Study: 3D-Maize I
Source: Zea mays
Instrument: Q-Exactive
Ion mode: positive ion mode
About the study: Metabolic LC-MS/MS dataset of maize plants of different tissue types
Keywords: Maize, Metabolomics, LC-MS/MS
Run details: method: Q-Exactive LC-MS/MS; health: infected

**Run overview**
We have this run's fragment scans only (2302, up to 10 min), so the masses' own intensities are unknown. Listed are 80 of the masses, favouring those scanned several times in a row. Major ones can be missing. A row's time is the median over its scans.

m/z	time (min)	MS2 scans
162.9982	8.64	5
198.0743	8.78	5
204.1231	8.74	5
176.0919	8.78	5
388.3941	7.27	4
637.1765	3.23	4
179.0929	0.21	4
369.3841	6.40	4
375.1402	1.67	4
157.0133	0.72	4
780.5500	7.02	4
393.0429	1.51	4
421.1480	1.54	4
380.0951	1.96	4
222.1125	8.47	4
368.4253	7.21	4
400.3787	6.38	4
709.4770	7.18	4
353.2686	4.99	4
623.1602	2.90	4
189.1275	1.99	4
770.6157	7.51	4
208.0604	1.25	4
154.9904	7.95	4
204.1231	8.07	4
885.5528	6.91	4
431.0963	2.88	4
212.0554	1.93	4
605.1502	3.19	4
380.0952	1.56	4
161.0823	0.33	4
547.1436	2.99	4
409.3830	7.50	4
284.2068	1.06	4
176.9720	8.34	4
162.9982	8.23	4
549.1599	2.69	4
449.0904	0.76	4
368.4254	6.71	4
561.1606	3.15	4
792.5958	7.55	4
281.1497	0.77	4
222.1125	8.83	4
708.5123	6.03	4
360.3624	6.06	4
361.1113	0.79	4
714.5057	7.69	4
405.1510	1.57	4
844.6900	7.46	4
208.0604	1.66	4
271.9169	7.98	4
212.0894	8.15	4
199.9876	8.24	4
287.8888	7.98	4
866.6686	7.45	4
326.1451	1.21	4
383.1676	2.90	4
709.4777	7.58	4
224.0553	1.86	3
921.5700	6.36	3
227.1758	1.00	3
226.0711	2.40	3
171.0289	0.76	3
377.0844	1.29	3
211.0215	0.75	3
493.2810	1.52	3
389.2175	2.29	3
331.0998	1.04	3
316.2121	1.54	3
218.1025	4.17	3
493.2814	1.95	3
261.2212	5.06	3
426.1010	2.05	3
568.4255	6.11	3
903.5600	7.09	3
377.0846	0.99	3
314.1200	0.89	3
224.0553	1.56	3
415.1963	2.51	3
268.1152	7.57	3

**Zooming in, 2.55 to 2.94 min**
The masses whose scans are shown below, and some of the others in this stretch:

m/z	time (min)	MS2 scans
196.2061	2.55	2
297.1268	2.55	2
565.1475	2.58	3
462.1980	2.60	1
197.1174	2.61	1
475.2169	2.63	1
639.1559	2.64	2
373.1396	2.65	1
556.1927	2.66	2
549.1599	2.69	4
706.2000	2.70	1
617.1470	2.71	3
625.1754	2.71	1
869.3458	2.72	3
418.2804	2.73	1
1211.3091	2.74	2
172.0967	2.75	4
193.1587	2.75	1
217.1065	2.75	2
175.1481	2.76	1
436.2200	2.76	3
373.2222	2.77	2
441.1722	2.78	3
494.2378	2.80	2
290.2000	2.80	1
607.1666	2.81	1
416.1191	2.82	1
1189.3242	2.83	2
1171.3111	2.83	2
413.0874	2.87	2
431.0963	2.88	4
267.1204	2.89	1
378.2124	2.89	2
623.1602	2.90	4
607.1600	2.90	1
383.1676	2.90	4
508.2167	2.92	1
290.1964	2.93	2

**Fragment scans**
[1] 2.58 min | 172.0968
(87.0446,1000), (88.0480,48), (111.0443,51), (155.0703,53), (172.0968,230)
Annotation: Ion formula C8H14NO3+; adduct and structure open.
Peak formulas, by exact mass: 172.0968 C8H14NO3+ (precursor); 155.0703 C8H11O3+ loss of NH3; 111.0443 C6H7O2+ loss of C2H7NO; 87.0446 C4H7O2+ loss of C4H7NO

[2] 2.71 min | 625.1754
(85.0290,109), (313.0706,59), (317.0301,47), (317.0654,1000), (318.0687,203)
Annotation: Putatively isorhamnetin-3-O-rutinoside (C28H32O16, [M+H]+): COc1cc(-c2oc3cc(O)cc(O)c3c(=O)c2OC2OC(COC3OC(C)C(O)C(O)C3O)C(O)C(O)C2O)ccc1O Alternative with the same formula: Isorhamnetin 3-O-neohesperidoside (COc1cc(-c2oc3cc(O)cc(O)c3c(=O)c2OC2OC(CO)C(O)C(O)C2OC2OC(C)C(O)C(O)C2O)ccc1O). Class: Phenylpropanoids and polyketides > Flavonoids.
Peak formulas, by exact mass: 317.0654 C16H13O7+; 85.0290 C4H5O2+

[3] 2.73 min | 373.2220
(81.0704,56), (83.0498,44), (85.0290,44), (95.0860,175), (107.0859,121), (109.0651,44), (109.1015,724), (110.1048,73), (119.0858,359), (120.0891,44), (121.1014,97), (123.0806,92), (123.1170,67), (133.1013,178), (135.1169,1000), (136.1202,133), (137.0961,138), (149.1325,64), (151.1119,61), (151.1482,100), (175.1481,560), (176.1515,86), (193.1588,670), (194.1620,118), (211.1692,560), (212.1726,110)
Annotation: Likely formula C19H32O7 ([M+H]+, ion C19H33O7+). Class: Fatty Acyls.
Structure candidates for C19H32O7 [M+H]+, most likely first: CC1=CC(=O)CC(C)(C)C1CCC(C)OC1OC(CO)C(O)C(O)C1O: 12%; none of these: 88%
Peak formulas, by exact mass: 211.1692 C13H23O2+; 193.1588 C13H21O+; 175.1481 C13H19+; 151.1482 C11H19+; 151.1119 C10H15O+; 149.1325 C11H17+; 137.0961 C9H13O+; 135.1169 C10H15+; 133.1013 C10H13+; 123.1170 C9H15+; 123.0806 C8H11O+; 121.1014 C9H13+; 119.0858 C9H11+; 109.1015 C8H13+; 109.0651 C7H9O+; 107.0859 C8H11+; 95.0860 C7H11+; 85.0290 C4H5O2+; 83.0498 C5H7O+; 81.0704 C6H9+

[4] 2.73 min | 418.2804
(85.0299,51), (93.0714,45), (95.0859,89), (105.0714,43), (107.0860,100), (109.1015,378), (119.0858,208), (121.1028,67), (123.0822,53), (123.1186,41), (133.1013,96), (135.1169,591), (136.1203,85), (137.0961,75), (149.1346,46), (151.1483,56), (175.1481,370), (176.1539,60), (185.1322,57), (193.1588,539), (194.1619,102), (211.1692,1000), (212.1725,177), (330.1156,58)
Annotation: Likely formula C21H36O7 ([M+NH4]+, ion C21H40NO7+).
Peak formulas, by exact mass: 211.1692 C13H23O2+; 193.1588 C13H21O+; 185.1322 C14H17+; 175.1481 C13H19+; 151.1483 C11H19+; 137.0961 C9H13O+; 135.1169 C10H15+; 133.1013 C10H13+; 119.0858 C9H11+; 109.1015 C8H13+; 107.0860 C8H11+; 95.0859 C7H11+

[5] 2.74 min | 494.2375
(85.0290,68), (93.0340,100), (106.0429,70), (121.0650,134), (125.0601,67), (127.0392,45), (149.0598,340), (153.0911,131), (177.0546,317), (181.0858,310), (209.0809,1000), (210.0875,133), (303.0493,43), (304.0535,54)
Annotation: Likely formula C25H32O9 ([M+NH4]+, ion C25H36NO9+).
Structure candidates for C25H32O9 [M+NH4]+, most likely first: COc1cc(C(OC(C)=O)C(C)Oc2c(OC)cc(C=CCO)cc2OC)cc(OC)c1OC: 12%; none of these: 88%
Peak formulas, by exact mass: 209.0809 C11H13O4+; 181.0858 C10H13O3+; 177.0546 C10H9O3+; 153.0911 C9H13O2+; 149.0598 C9H9O2+; 127.0392 C6H7O3+; 125.0601 C7H9O2+; 121.0650 C8H9O+; 93.0340 C6H5O+; 85.0290 C4H5O2+

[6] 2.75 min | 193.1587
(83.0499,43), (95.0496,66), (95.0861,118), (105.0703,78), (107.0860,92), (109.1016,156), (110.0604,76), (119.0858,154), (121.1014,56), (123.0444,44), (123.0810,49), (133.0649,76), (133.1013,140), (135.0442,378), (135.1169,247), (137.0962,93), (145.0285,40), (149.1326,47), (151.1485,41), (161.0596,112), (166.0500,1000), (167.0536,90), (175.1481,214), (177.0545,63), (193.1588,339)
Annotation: Ion formula C13H21O+; adduct and structure open. May be an in-source fragment. Some main peaks are unassigned, so the spectrum may be mixed.

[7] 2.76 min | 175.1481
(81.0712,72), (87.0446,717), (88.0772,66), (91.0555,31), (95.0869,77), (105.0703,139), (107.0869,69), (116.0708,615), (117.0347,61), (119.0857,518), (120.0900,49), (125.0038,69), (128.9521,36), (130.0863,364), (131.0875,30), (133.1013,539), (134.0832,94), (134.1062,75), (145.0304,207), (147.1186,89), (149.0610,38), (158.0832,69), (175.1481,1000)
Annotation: Ion formula C13H19+; adduct and structure open. Another ion of the same compound would help confirm this.

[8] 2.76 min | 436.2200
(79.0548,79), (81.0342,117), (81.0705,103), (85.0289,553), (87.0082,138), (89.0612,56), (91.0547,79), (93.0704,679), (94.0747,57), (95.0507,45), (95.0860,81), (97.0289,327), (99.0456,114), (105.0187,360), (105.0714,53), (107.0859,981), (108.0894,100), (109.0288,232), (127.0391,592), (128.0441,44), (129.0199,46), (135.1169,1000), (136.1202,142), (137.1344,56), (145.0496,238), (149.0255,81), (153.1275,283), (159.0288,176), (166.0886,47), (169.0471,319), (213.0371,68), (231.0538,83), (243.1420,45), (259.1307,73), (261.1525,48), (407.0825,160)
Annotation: Likely formula C19H30O10 ([M+NH4]+, ion C19H34NO10+).
Structure candidates for C19H30O10 [M+NH4]+, most likely first: CC(C)C1=CC(OC2OC(COC(=O)CC(=O)O)C(O)C(O)C2O)C(C)(O)CC1: 11%; CC(C)C1=C(OC2OC(COC(=O)CC(=O)O)C(O)C(O)C2O)CC(C)(O)CC1: 4%; none of these: 85%
Peak formulas, by exact mass: 159.0288 C6H7O5+; 153.1275 C10H17O+; 145.0496 C6H9O4+; 135.1169 C10H15+; 127.0391 C6H7O3+; 109.0288 C6H5O2+; 107.0859 C8H11+; 105.0187 C3H5O4+; 97.0289 C5H5O2+; 95.0860 C7H11+; 93.0704 C7H9+; 91.0547 C7H7+; 87.0082 C3H3O3+; 85.0289 C4H5O2+; 81.0705 C6H9+; 81.0342 C5H5O+; 79.0548 C6H7+

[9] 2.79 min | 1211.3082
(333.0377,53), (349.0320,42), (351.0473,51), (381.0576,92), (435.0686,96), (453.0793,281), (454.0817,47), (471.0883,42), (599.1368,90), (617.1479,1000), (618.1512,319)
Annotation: Ion formula C54H60NaO30+; adduct and structure open. Some main peaks are unassigned, so the spectrum may be mixed.

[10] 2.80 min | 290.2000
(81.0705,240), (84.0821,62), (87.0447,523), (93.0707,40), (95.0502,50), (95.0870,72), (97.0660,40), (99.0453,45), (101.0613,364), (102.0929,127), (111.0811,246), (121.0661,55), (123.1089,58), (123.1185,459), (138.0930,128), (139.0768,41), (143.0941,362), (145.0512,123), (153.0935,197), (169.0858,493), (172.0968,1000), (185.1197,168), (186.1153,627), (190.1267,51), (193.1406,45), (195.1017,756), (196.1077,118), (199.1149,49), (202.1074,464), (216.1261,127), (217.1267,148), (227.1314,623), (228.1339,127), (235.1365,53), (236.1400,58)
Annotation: Small ions: 111.0811 C7H11O+, 87.0447 C4H7O2+, 81.0705 C6H9+.

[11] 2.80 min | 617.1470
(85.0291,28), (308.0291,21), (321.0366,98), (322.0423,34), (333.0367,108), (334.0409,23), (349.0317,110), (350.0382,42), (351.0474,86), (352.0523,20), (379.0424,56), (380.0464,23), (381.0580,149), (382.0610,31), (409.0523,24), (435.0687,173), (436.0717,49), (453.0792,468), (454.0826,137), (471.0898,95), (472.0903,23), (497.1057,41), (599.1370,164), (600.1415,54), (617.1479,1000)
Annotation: [M+Na]+ of C27H30O15; probably 2''-O-rhamnosylisoorietin, CC1OC(OC2C(c3c(O)cc4oc(-c5ccc(O)c(O)c5)cc(=O)c4c3O)OC(CO)C(O)C2O)C(O)C(O)C1O or a near isomer.
Structure candidates for C27H30O15 [M+Na]+, most likely first: 2''-O-rhamnosylisoorietin, CC1OC(OC2C(c3c(O)cc4oc(-c5ccc(O)c(O)c5)cc(=O)c4c3O)OC(CO)C(O)C2O)C(O)C(O)C1O: 33%; Orientin 2''-O-rhamnoside, CC1OC(OC2C(c3c(O)cc(O)c4c(=O)cc(-c5ccc(O)c(O)c5)oc34)OC(CO)C(O)C2O)C(O)C(O)C1O: 4%; none of these: 63%
Peak formulas, by exact mass: 617.1479 C27H30NaO15+ (precursor); 599.1370 C27H28NaO14+ loss of H2O; 497.1057 C23H22NaO11+; 471.0898 C21H20NaO11+; 453.0792 C21H18NaO10+; 435.0687 C21H16NaO9+; 409.0523 C19H14NaO9+; 381.0580 C18H14NaO8+; 379.0424 C18H12NaO8+; 351.0474 C17H12NaO7+; 349.0317 C17H10NaO7+; 333.0367 C17H10NaO6+; 321.0366 C16H10NaO6+; 85.0291 C4H5O2+

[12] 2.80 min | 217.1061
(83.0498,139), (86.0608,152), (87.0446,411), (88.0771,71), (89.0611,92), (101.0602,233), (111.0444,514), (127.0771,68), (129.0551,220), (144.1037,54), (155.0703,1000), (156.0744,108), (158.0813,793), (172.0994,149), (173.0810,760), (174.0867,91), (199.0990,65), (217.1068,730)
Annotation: Tentatively Lactone G (AA-DEG), O=C1CCCCC(=O)OCCOCCO1 or a related isomer (C10H16O5, [M+H]+).
Structure candidates for C10H16O5 [M+H]+, most likely first: Lactone G (AA-DEG), O=C1CCCCC(=O)OCCOCCO1: 30%; none of these: 70%
Peak formulas, by exact mass: 217.1068 C10H17O5+ (precursor); 173.0810 C8H13O4+ loss of C2H4O; 155.0703 C8H11O3+ loss of C2H6O2; 129.0551 C6H9O3+ loss of C4H8O2; 111.0444 C6H7O2+; 101.0602 C5H9O2+; 87.0446 C4H7O2+; 83.0498 C5H7O+

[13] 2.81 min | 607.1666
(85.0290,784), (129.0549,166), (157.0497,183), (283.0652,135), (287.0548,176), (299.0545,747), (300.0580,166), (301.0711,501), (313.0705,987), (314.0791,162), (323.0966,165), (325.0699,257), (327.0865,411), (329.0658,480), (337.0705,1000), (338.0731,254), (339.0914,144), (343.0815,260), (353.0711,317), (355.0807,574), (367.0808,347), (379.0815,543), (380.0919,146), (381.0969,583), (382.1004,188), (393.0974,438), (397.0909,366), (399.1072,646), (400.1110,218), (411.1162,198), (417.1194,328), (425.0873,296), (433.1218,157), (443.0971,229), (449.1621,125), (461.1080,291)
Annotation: Likely formula C28H30O15 ([M+H]+, ion C28H31O15+). Class: Flavonoids.
Peak formulas, by exact mass: 461.1080 C22H21O11+; 449.1621 C26H25O7+; 443.0971 C22H19O10+; 425.0873 C22H17O9+; 417.1194 C21H21O9+; 411.1162 C15H23O13+; 399.1072 C21H19O8+; 397.0909 C21H17O8+; 393.0974 C22H17O7+; 381.0969 C21H17O7+; 379.0815 C21H15O7+; 367.0808 C20H15O7+; 355.0807 C19H15O7+; 353.0711 C12H17O12+; 343.0815 C18H15O7+; 339.0914 C12H19O11+; 337.0705 C19H13O6+; 329.0658 C17H13O7+; 327.0865 C18H15O6+; 325.0699 C18H13O6+; 323.0966 C12H19O10+; 314.0791 C17H14O6+•; 313.0705 C17H13O6+; 301.0711 C16H13O6+; 299.0545 C16H11O6+; 287.0548 C15H11O6+; 283.0652 C9H15O10+; 157.0497 C7H9O4+; 129.0549 C6H9O3+; 85.0290 C4H5O2+

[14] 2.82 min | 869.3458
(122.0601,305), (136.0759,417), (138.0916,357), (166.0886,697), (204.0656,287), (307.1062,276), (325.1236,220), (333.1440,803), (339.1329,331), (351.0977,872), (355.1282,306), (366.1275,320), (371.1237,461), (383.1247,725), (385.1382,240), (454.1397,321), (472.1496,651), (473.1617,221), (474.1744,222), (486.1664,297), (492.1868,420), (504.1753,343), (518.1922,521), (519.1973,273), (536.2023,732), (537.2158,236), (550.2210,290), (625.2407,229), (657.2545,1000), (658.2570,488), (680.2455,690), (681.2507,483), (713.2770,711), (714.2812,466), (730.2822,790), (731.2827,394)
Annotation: Small ions: 138.0916 C8H12NO+, 136.0759 C8H10NO+.

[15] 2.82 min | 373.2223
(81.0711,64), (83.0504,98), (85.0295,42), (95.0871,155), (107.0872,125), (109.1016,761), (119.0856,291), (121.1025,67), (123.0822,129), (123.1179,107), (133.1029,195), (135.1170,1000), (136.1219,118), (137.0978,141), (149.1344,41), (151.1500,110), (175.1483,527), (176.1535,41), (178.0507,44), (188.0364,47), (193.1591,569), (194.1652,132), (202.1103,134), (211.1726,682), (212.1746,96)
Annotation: Ion formula probably C19H33O7+. This spectrum alone may not be enough to confirm it.
Peak formulas, by exact mass: 193.1591 C13H21O+; 175.1483 C13H19+; 135.1170 C10H15+; 123.1179 C9H15+; 119.0856 C9H11+; 109.1016 C8H13+; 85.0295 C4H5O2+

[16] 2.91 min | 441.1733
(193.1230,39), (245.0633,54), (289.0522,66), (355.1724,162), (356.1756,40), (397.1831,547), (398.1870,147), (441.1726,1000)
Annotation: Likely formula C19H30O10 ([M+Na]+, ion C19H30NaO10+).
Peak formulas, by exact mass: 441.1726 C19H30NaO10+ (precursor); 397.1831 C18H30NaO8+ loss of CO2; 355.1724 C16H28NaO7+ loss of C3H2O3; 245.0633 C8H14NaO7+; 193.1230 C12H17O2+

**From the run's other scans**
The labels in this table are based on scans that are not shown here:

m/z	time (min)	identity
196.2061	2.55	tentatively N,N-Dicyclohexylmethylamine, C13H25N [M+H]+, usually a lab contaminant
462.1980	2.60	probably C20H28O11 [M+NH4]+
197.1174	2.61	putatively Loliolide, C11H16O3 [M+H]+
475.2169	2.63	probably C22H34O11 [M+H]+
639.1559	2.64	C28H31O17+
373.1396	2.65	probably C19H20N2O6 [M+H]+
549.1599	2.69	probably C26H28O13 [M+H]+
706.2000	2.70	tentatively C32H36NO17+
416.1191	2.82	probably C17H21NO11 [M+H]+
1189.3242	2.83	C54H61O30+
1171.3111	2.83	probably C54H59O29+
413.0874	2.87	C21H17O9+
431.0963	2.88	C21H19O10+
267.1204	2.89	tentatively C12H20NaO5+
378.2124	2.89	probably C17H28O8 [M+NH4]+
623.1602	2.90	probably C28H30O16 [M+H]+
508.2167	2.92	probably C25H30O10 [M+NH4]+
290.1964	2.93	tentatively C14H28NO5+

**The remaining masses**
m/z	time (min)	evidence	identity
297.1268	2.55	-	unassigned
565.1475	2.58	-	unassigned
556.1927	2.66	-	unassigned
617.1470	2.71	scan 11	likely 2''-O-rhamnosylisoorietin or an isomer, C27H30O15 [M+Na]+
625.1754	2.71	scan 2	putatively isorhamnetin-3-O-rutinoside or an isomer, C28H32O16 [M+H]+
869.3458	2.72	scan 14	unassigned
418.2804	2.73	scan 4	probably C21H36O7 [M+NH4]+
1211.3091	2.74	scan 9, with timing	probably [2M+Na]+ of the molecule that gives 617.1470 (likely 2''-O-rhamnosylisoorietin or an isomer)
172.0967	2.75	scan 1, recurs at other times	C8H14NO3+ (perhaps background, or a peak's tail)
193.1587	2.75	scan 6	probably C13H21O+ (the spectrum may be mixed)
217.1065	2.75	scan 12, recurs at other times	tentatively Lactone G (AA-DEG) or an isomer, C10H16O5 [M+H]+, usually a lab contaminant (perhaps background, or a peak's tail)
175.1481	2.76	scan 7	probably C13H19+
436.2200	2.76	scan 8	probably C19H30O10 [M+NH4]+
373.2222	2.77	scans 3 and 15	probably C19H32O7 [M+H]+
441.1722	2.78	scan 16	probably C19H30O10 [M+Na]+
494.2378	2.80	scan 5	probably C25H32O9 [M+NH4]+
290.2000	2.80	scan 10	unassigned
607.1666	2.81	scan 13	probably C28H30O15 [M+H]+
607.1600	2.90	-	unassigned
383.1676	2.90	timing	probably [M+Na]+ of the molecule that gives 378.2124 (C17H28O8)

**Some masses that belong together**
- At 2.71 min, 2 masses probably come from one molecule, likely 2''-O-rhamnosylisoorietin or an isomer (C27H30O15): 617.1470 [M+Na]+ and 1211.3091 [2M+Na]+.
- At 2.89 min, 2 masses probably come from one molecule, C17H28O8: 378.2124 [M+NH4]+ and 383.1676 [M+Na]+.